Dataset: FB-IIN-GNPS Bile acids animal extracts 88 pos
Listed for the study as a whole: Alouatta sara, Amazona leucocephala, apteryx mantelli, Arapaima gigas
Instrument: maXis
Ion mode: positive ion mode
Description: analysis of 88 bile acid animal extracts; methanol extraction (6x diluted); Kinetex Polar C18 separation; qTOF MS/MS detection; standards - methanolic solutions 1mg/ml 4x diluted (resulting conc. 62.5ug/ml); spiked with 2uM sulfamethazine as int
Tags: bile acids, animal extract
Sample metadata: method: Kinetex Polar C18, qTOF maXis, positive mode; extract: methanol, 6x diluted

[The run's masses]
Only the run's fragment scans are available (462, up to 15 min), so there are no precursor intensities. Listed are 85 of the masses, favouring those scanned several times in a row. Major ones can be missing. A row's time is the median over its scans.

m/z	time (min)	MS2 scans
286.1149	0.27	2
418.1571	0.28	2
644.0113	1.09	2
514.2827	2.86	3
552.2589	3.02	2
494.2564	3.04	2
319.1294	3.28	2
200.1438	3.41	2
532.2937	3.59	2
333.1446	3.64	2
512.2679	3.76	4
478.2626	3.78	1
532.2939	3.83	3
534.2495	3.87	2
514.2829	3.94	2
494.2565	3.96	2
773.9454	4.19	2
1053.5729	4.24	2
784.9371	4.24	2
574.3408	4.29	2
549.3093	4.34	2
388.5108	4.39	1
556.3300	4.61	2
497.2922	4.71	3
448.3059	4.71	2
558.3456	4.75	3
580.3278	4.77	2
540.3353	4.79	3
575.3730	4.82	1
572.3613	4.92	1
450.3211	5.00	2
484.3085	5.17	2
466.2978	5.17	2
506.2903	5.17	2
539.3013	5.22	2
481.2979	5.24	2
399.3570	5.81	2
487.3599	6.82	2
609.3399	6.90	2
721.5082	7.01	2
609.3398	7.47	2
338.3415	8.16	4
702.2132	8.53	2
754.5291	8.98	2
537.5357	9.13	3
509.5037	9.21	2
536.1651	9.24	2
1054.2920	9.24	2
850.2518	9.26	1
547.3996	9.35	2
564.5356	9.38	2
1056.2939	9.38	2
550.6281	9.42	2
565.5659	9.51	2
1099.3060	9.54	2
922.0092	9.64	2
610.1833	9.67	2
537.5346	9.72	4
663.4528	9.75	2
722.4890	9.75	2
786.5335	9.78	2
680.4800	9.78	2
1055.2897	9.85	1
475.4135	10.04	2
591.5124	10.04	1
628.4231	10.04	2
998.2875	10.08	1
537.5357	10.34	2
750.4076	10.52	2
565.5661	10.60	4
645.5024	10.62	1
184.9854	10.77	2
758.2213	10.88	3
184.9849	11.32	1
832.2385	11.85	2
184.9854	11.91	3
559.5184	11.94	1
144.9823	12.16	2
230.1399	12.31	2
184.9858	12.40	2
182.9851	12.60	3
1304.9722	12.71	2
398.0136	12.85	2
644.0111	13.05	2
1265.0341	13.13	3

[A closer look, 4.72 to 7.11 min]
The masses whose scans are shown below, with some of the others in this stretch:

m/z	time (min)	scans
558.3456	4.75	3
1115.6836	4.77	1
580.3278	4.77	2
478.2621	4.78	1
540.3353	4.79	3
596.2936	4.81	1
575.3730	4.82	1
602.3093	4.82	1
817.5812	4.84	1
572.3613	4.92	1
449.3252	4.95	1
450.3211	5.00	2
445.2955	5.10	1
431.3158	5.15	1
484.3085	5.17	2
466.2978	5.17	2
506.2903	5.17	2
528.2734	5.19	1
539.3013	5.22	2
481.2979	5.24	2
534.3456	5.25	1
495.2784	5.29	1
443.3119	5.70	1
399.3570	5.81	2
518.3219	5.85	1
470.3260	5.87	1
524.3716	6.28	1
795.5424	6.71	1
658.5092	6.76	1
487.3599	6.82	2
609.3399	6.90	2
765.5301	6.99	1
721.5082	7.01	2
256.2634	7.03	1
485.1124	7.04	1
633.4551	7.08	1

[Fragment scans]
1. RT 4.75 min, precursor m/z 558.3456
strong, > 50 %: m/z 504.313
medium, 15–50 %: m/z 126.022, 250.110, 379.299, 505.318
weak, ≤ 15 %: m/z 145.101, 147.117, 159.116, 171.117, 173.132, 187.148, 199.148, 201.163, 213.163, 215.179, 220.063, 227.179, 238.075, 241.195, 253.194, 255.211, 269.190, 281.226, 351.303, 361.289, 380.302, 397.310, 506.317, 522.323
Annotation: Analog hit: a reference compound | CC(CCC(O)C(C)C(=O)NCCS(=O)(=O)O)C1CCC2C3C(O)CC4CC(O)CCC4(C)C3CC(O)C12C | [M+H-H2O]+ | delta +2.0157 | +H2. Ion formula C29H52NO7S+. The link is tentative.
Annotated peaks:
  126.022 C2H8NO3S+
  145.101 C11H13+
  147.117 C11H15+
  159.116 C12H15+
  171.117 C13H15+
  173.132 C13H17+
  187.148 C14H19+
  199.148 C15H19+
  201.163 C15H21+
  213.163 C16H21+
  215.179 C16H23+
  227.179 C17H23+
  238.075 C8H16NO5S+
  241.195 C18H25+
  250.110 C10H20NO4S+
  253.194 C19H25+
  255.211 C19H27+
  269.190 C19H25O+
  281.226 C21H29+
  351.303 C26H39+
  361.289 C27H37+
  379.299 C27H39O+
  397.310 C27H41O2+
  504.313 C29H46NO4S+ (3 H2O lost)
  522.323 C29H48NO5S+ (2 H2O lost)

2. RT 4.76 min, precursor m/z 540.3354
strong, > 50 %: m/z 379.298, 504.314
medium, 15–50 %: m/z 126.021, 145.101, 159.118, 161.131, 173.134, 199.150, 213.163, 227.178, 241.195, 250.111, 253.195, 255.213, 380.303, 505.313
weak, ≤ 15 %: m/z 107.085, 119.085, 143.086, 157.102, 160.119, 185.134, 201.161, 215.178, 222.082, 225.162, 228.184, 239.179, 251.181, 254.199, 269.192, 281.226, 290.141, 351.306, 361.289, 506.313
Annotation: Ion formula C29H50NO6S+; adduct and structure open. Estimated probability 0.99. Likely class: Steroids and steroid derivatives.
Annotated peaks:
  107.085 C8H11+
  119.085 C9H11+
  126.021 C2H8NO3S+
  143.086 C11H11+
  145.101 C11H13+
  157.102 C12H13+
  213.163 C16H21+
  227.178 C17H23+
  239.179 C18H23+
  241.195 C18H25+
  250.111 C10H20NO4S+
  253.195 C19H25+
  281.226 C21H29+
  290.141 C13H24NO4S+
  361.289 C27H37+
  379.298 C27H39O+
  504.314 C29H46NO4S+ (2 H2O lost)

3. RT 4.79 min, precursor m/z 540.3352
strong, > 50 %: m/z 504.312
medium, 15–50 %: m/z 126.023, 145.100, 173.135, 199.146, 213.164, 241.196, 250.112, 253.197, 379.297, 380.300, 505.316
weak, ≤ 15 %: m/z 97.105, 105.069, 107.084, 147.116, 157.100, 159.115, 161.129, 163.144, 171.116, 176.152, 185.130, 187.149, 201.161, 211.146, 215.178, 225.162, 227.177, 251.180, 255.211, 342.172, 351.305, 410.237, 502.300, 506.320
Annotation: Ion formula C29H50NO6S+; adduct and structure open. This ion alone may not settle the call.

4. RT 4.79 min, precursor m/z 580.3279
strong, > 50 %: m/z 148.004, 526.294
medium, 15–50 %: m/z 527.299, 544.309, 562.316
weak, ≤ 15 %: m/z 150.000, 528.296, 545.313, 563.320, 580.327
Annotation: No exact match. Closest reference: (((3a,7a,14a)-3,7,14-trihydroxy-24-oxocholan-24-yl)amino)ethanesulfonic acid, CC(CCC(=O)NCCS(=O)(=O)O)C1CCC2(O)C3C(O)CC4CC(O)CCC4(C)C3CCC12C ([M+Na]+ 538.2809), shifted by +42.0470 (+C3H6). That gives C29H51NO7S ([M+Na]+). The link is tentative.
Annotated peaks:
  562.316 C29H49NNaO6S+ (H2O lost)
  580.327 C29H51NNaO7S+ (precursor)

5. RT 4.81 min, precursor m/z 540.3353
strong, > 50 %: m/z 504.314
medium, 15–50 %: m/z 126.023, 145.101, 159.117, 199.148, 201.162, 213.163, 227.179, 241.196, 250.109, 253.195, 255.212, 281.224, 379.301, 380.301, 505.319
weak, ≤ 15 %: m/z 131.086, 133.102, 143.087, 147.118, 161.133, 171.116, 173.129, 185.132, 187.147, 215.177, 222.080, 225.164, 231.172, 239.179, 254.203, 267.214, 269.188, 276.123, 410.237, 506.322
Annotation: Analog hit: (((3a,7a,14a)-3,7,14-trihydroxy-24-oxocholan-24-yl)amino)ethanesulfonic acid | CC(CCC(=O)NCCS(=O)(=O)O)C1CCC2(O)C3C(O)CC4CC(O)CCC4(C)C3CCC12C | [M+H-H2O]+ | delta +42.0470 | +C3H6. Ion formula C29H50NO6S+. The link is tentative.
Annotated peaks:
  126.023 C2H8NO3S+
  131.086 C10H11+
  133.102 C10H13+
  145.101 C11H13+
  159.117 C12H15+
  161.133 C12H17+
  171.116 C13H15+
  185.132 C14H17+
  199.148 C15H19+
  213.163 C16H21+
  225.164 C17H21+
  227.179 C17H23+
  239.179 C18H23+
  241.196 C18H25+
  253.195 C19H25+
  255.212 C19H27+
  267.214 C17H31S+
  379.301 C27H39O+
  504.314 C29H46NO4S+ (2 H2O lost)

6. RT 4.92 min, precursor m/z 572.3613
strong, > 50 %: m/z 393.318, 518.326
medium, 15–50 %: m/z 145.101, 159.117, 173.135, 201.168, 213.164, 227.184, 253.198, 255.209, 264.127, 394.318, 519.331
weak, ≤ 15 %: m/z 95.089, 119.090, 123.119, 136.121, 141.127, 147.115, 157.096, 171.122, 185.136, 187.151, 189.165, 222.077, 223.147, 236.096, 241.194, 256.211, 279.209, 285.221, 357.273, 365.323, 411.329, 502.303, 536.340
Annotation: Best ion formula, uncertain: C30H54NO7S+. Estimated probability 0.79. Likely class: Steroids and steroid derivatives.
Annotated peaks:
  119.090 C6H15S+
  141.127 C9H17O+
  145.101 C11H13+
  159.117 C12H15+
  173.135 C10H21S+
  185.136 C11H21S+
  187.151 C11H23S+
  189.165 C14H21+
  213.164 C16H21+
  222.077 C11H12NO4+
  223.147 C17H19+
  227.184 C14H27S+
  236.096 C9H18NO4S+
  253.198 C16H29S+
  264.127 C11H22NO4S+
  285.221 C20H29O+
  365.323 C24H45S+
  393.318 C25H45OS+
  411.329 C25H47O2S+
  536.340 C30H50NO5S+ (2 H2O lost)

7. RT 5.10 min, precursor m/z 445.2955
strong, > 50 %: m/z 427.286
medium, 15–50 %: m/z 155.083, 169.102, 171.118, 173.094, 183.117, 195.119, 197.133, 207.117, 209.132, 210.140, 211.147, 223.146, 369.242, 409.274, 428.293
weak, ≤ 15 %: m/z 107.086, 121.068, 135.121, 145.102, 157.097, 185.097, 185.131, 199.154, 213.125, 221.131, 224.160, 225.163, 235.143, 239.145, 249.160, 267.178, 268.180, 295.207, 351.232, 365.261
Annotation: Best ion formula, uncertain: C27H41O5+. Estimated probability 0.89.
Annotated peaks:
  107.086 C8H11+
  145.102 C11H13+
  169.102 C13H13+
  183.117 C14H15+
  197.133 C15H17+
  207.117 C16H15+
  209.132 C16H17+
  210.140 C16H18+•
  225.163 C17H21+
  351.232 C24H31O2+
  369.242 C24H33O3+ (C3H8O2 lost)
  409.274 C27H37O3+ (2 H2O lost)
  427.286 C27H39O4+ (H2O lost)
  428.293 C27H40O4+•

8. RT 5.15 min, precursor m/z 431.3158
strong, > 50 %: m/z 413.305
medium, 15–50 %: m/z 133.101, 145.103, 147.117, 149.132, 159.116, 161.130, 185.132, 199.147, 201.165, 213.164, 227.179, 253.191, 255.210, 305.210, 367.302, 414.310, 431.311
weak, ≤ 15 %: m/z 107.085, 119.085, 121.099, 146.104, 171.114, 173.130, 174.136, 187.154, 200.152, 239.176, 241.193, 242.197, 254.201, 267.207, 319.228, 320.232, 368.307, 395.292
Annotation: [M+H-2H2O]+ of C27H46O6; probably CC(CCCC(CO)C(=O)O)C1CCC2C3C(O)CC4CC(O)CCC4(C)C3CC(O)C12C or a near isomer. Estimated probability 0.84. Likely class: Steroids and steroid derivatives.
Annotated peaks:
  107.085 C8H11+
  119.085 C9H11+
  133.101 C10H13+
  147.117 C11H15+
  149.132 C11H17+
  159.116 C12H15+
  185.132 C14H17+
  201.165 C15H21+
  213.164 C16H21+
  227.179 C17H23+
  255.210 C19H27+
  413.305 C27H41O3+ (H2O lost)
  431.311 C27H43O4+ (precursor)
Chance of each structure for C27H46O6 [M+H-2H2O]+:
  CC(CCCC(CO)C(=O)O)C1CCC2C3C(O)CC4CC(O)CCC4(C)C3CC(O)C12C: 0.30
  CC(CCC(O)C(C)C(=O)O)C1CCC2C3C(O)CC4CC(O)CCC4(C)C3CC(O)C12C: 0.07
  CC(CC(O)CC(C)C1CCC2C3C(O)CC4CC(O)CCC4(C)C3CC(O)C12C)C(=O)O: 0.04
  something else: 0.59

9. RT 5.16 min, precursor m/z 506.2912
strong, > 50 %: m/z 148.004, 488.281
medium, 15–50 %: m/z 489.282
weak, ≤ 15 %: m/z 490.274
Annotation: Level 2: Taurolithocholic acid | C26H45NO5S | [M+Na]+ | CC(CCC(=O)NCCS(=O)(=O)O)C1CCC2C3CCC4CC(O)CCC4(C)C3CCC12C Ambiguous: CC(CCC(=O)NCCS(=O)(=O)O)C1CCC2C3CCC4CCCCC4(C)C3CC(O)C12C fits too. Class: Lipids and lipid-like molecules > Steroids and steroid derivatives.
Annotated peaks:
  148.004 C2H7NNaO3S+
  488.281 C26H43NNaO4S+ (H2O lost)

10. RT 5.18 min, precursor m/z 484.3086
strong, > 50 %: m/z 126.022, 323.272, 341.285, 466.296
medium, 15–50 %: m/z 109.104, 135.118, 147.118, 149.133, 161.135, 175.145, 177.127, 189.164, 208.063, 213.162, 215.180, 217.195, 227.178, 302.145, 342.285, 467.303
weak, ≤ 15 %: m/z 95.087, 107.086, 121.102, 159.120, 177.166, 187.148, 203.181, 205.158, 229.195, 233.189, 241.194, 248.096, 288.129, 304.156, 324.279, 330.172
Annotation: Appears at about the same time as scan 9, and the two masses fit one molecule, C26H45NO5S, as [M+Na]+ there and [M+H]+ here. Level 2: Taurolithocholic acid | C26H45NO5S | [M+H]+ | CC(CCC(=O)NCCS(=O)(=O)O)C1CCC2C3CCC4CC(O)CCC4(C)C3CCC12C. (Lipids and lipid-like molecules / Steroids and steroid derivatives).
Annotated peaks:
  107.086 C8H11+
  121.102 C9H13+
  126.022 C2H8NO3S+
  147.118 C11H15+
  149.133 C11H17+
  159.120 C9H19S+
  177.127 C12H17O+
  187.148 C14H19+
  189.164 C14H21+
  205.158 C14H21O+
  208.063 C7H14NO4S+
  215.180 C16H23+
  217.195 C16H25+
  227.178 C17H23+
  229.195 C17H25+
  241.194 C18H25+
  323.272 C24H35+
  341.285 C24H37O+

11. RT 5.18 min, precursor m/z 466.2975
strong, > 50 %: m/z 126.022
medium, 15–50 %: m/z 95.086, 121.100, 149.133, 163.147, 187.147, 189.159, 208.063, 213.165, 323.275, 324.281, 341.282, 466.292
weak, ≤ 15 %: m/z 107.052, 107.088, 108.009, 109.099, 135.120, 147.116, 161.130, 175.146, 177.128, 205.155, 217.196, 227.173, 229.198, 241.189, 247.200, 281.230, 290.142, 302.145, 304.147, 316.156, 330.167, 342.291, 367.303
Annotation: Taurolithocholic acid, CC(CCC(=O)NCCS(=O)(=O)O)C1CCC2C3CCC4CC(O)CCC4(C)C3CCC12C or a close isomer (C26H45NO5S, [M+H-H2O]+). Estimated probability 0.96. Likely class: Steroids and steroid derivatives.
Annotated peaks:
  95.086 C7H11+
  107.052 C4H11OS+
  126.022 C2H8NO3S+
  147.116 C11H15+
  149.133 C11H17+
  163.147 C12H19+
  177.128 C12H17O+
  213.165 C16H21+
  229.198 C14H29S+
  281.230 C18H33S+
  290.142 C13H24NO4S+
  323.275 C24H35+
  324.281 C24H36+•
  367.303 C23H43OS+ (C3HNO3 lost)
Chance of each structure for C26H45NO5S [M+H-H2O]+:
  Taurolithocholic acid, CC(CCC(=O)NCCS(=O)(=O)O)C1CCC2C3CCC4CC(O)CCC4(C)C3CCC12C: 0.40
  something else: 0.60

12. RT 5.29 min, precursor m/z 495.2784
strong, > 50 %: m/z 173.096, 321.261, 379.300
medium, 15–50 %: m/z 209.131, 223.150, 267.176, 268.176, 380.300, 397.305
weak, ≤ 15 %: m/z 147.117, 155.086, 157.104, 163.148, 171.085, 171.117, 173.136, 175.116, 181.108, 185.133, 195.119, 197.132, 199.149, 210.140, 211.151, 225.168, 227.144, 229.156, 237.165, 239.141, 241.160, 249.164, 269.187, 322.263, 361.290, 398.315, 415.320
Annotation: Best ion formula, uncertain: C27H43O6S+. A better scan would help confirm this.

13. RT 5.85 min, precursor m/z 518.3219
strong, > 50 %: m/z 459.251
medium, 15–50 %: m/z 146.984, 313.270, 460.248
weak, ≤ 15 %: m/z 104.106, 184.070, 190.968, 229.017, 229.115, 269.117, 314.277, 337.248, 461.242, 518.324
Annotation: Ion formula C24H50NNaO7P+; adduct and structure open. A better scan would help confirm this.

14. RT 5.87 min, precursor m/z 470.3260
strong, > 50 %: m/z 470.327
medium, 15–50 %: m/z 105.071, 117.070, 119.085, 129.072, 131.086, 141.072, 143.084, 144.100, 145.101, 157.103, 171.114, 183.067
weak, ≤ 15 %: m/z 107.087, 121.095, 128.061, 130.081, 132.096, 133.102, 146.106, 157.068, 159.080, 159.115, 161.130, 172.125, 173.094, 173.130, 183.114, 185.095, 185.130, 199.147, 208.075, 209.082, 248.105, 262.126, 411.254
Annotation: Losses from the precursor: C3H9N to 411.254. By mass alone: 145.101 C11H13+, 119.085 C9H11+, 117.070 C9H9+. Formula: undetermined. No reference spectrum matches.

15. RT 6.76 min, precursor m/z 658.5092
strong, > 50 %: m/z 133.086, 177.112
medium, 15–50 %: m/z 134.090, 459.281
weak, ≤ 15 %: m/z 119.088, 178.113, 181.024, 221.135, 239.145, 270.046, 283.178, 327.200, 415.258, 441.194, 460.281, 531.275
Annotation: Ion C33H72NO11+, likely [M+NH4]+ of C33H68O11; structure open. Estimated probability 0.87.
Annotated peaks:
  133.086 C6H13O3+
  177.112 C8H17O4+
  327.200 C14H31O8+
  459.281 C20H43O11+
Chance of each structure for C33H68O11 [M+NH4]+:
  CCCCCCCCCCCC(C)OCCOCCOCCOCCOCCOCCOCCOCCOCCOCCO: 0.13
  C13-Alcohol-10-ethoxylate, CCCCCCCCCCCCCOCCOCCOCCOCCOCCOCCOCCOCCOCCOCCO: 0.11
  something else: 0.76

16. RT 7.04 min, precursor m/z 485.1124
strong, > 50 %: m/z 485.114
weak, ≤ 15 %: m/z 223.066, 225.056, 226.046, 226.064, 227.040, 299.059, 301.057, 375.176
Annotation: Best ion formula, uncertain: C23H21F3N2NaO3S+. This ion alone may not settle the call. Estimated probability 0.72.

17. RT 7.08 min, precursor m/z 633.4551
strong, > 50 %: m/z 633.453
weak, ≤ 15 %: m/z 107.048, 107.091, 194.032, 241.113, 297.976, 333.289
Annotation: Best ion formula, uncertain: C32H66NaO10+. This ion alone may not settle the call.

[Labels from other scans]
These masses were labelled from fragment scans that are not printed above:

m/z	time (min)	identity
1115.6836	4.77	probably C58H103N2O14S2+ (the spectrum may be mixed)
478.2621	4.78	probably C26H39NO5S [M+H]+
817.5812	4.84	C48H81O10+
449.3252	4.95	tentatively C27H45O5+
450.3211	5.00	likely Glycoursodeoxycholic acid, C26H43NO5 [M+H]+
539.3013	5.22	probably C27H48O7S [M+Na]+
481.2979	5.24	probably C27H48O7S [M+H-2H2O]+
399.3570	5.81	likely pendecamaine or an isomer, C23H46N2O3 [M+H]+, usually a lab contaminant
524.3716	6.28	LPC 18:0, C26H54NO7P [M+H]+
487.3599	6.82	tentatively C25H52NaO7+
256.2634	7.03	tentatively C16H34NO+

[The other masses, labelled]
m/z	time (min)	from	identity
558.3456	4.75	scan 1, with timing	probably [M+H]+ of the molecule that gives 580.3278 (C29H51NO7S)
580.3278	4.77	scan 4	probably C29H51NO7S [M+Na]+
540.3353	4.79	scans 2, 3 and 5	C29H50NO6S+
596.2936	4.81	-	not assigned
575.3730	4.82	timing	probably [M+NH4]+ of the molecule that gives 580.3278 (C29H51NO7S)
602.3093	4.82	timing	probably [M+2Na-H]+ of the molecule that gives 580.3278 (C29H51NO7S)
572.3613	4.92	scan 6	tentatively C30H54NO7S+
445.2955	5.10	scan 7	tentatively C27H41O5+
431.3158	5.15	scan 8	likely CC(CCCC(CO)C(=O)O)C1CCC2C3C(O)CC4CC(O)CCC4(C)C3CC(O)C12C or an isomer, C27H46O6 [M+H-2H2O]+
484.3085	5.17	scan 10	putatively Taurolithocholic acid, C26H45NO5S [M+H]+
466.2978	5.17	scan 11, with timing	probably [M+H-H2O]+ of the molecule that gives 484.3085 (putatively Taurolithocholic acid)
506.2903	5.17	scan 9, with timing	probably [M+Na]+ of the molecule that gives 484.3085 (putatively Taurolithocholic acid)
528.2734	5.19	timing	probably [M+2Na-H]+ of the molecule that gives 484.3085 (putatively Taurolithocholic acid)
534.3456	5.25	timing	probably [M+NH4]+ of the molecule that gives 539.3013 (C27H48O7S)
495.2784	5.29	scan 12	tentatively C27H43O6S+
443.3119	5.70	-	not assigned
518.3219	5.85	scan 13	probably C24H50NNaO7P+
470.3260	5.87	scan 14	not assigned
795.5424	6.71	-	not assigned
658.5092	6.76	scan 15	probably C33H68O11 [M+NH4]+
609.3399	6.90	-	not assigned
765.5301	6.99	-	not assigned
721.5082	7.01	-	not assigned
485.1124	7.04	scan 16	tentatively C23H21F3N2NaO3S+
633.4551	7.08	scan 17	tentatively C32H66NaO10+

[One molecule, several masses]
- At 4.77 min, 4 masses probably come from one molecule, C29H51NO7S: 580.3278 [M+Na]+, 558.3456 [M+H]+, 575.3730 [M+NH4]+ and 602.3093 [M+2Na-H]+.
- At 5.17 min, 4 masses probably come from one molecule, putatively Taurolithocholic acid (C26H45NO5S): 484.3085 [M+H]+, 506.2903 [M+Na]+, 466.2978 [M+H-H2O]+ and 528.2734 [M+2Na-H]+.
- At 5.22 min, 2 masses probably come from one molecule, C27H48O7S: 539.3013 [M+Na]+ and 534.3456 [M+NH4]+.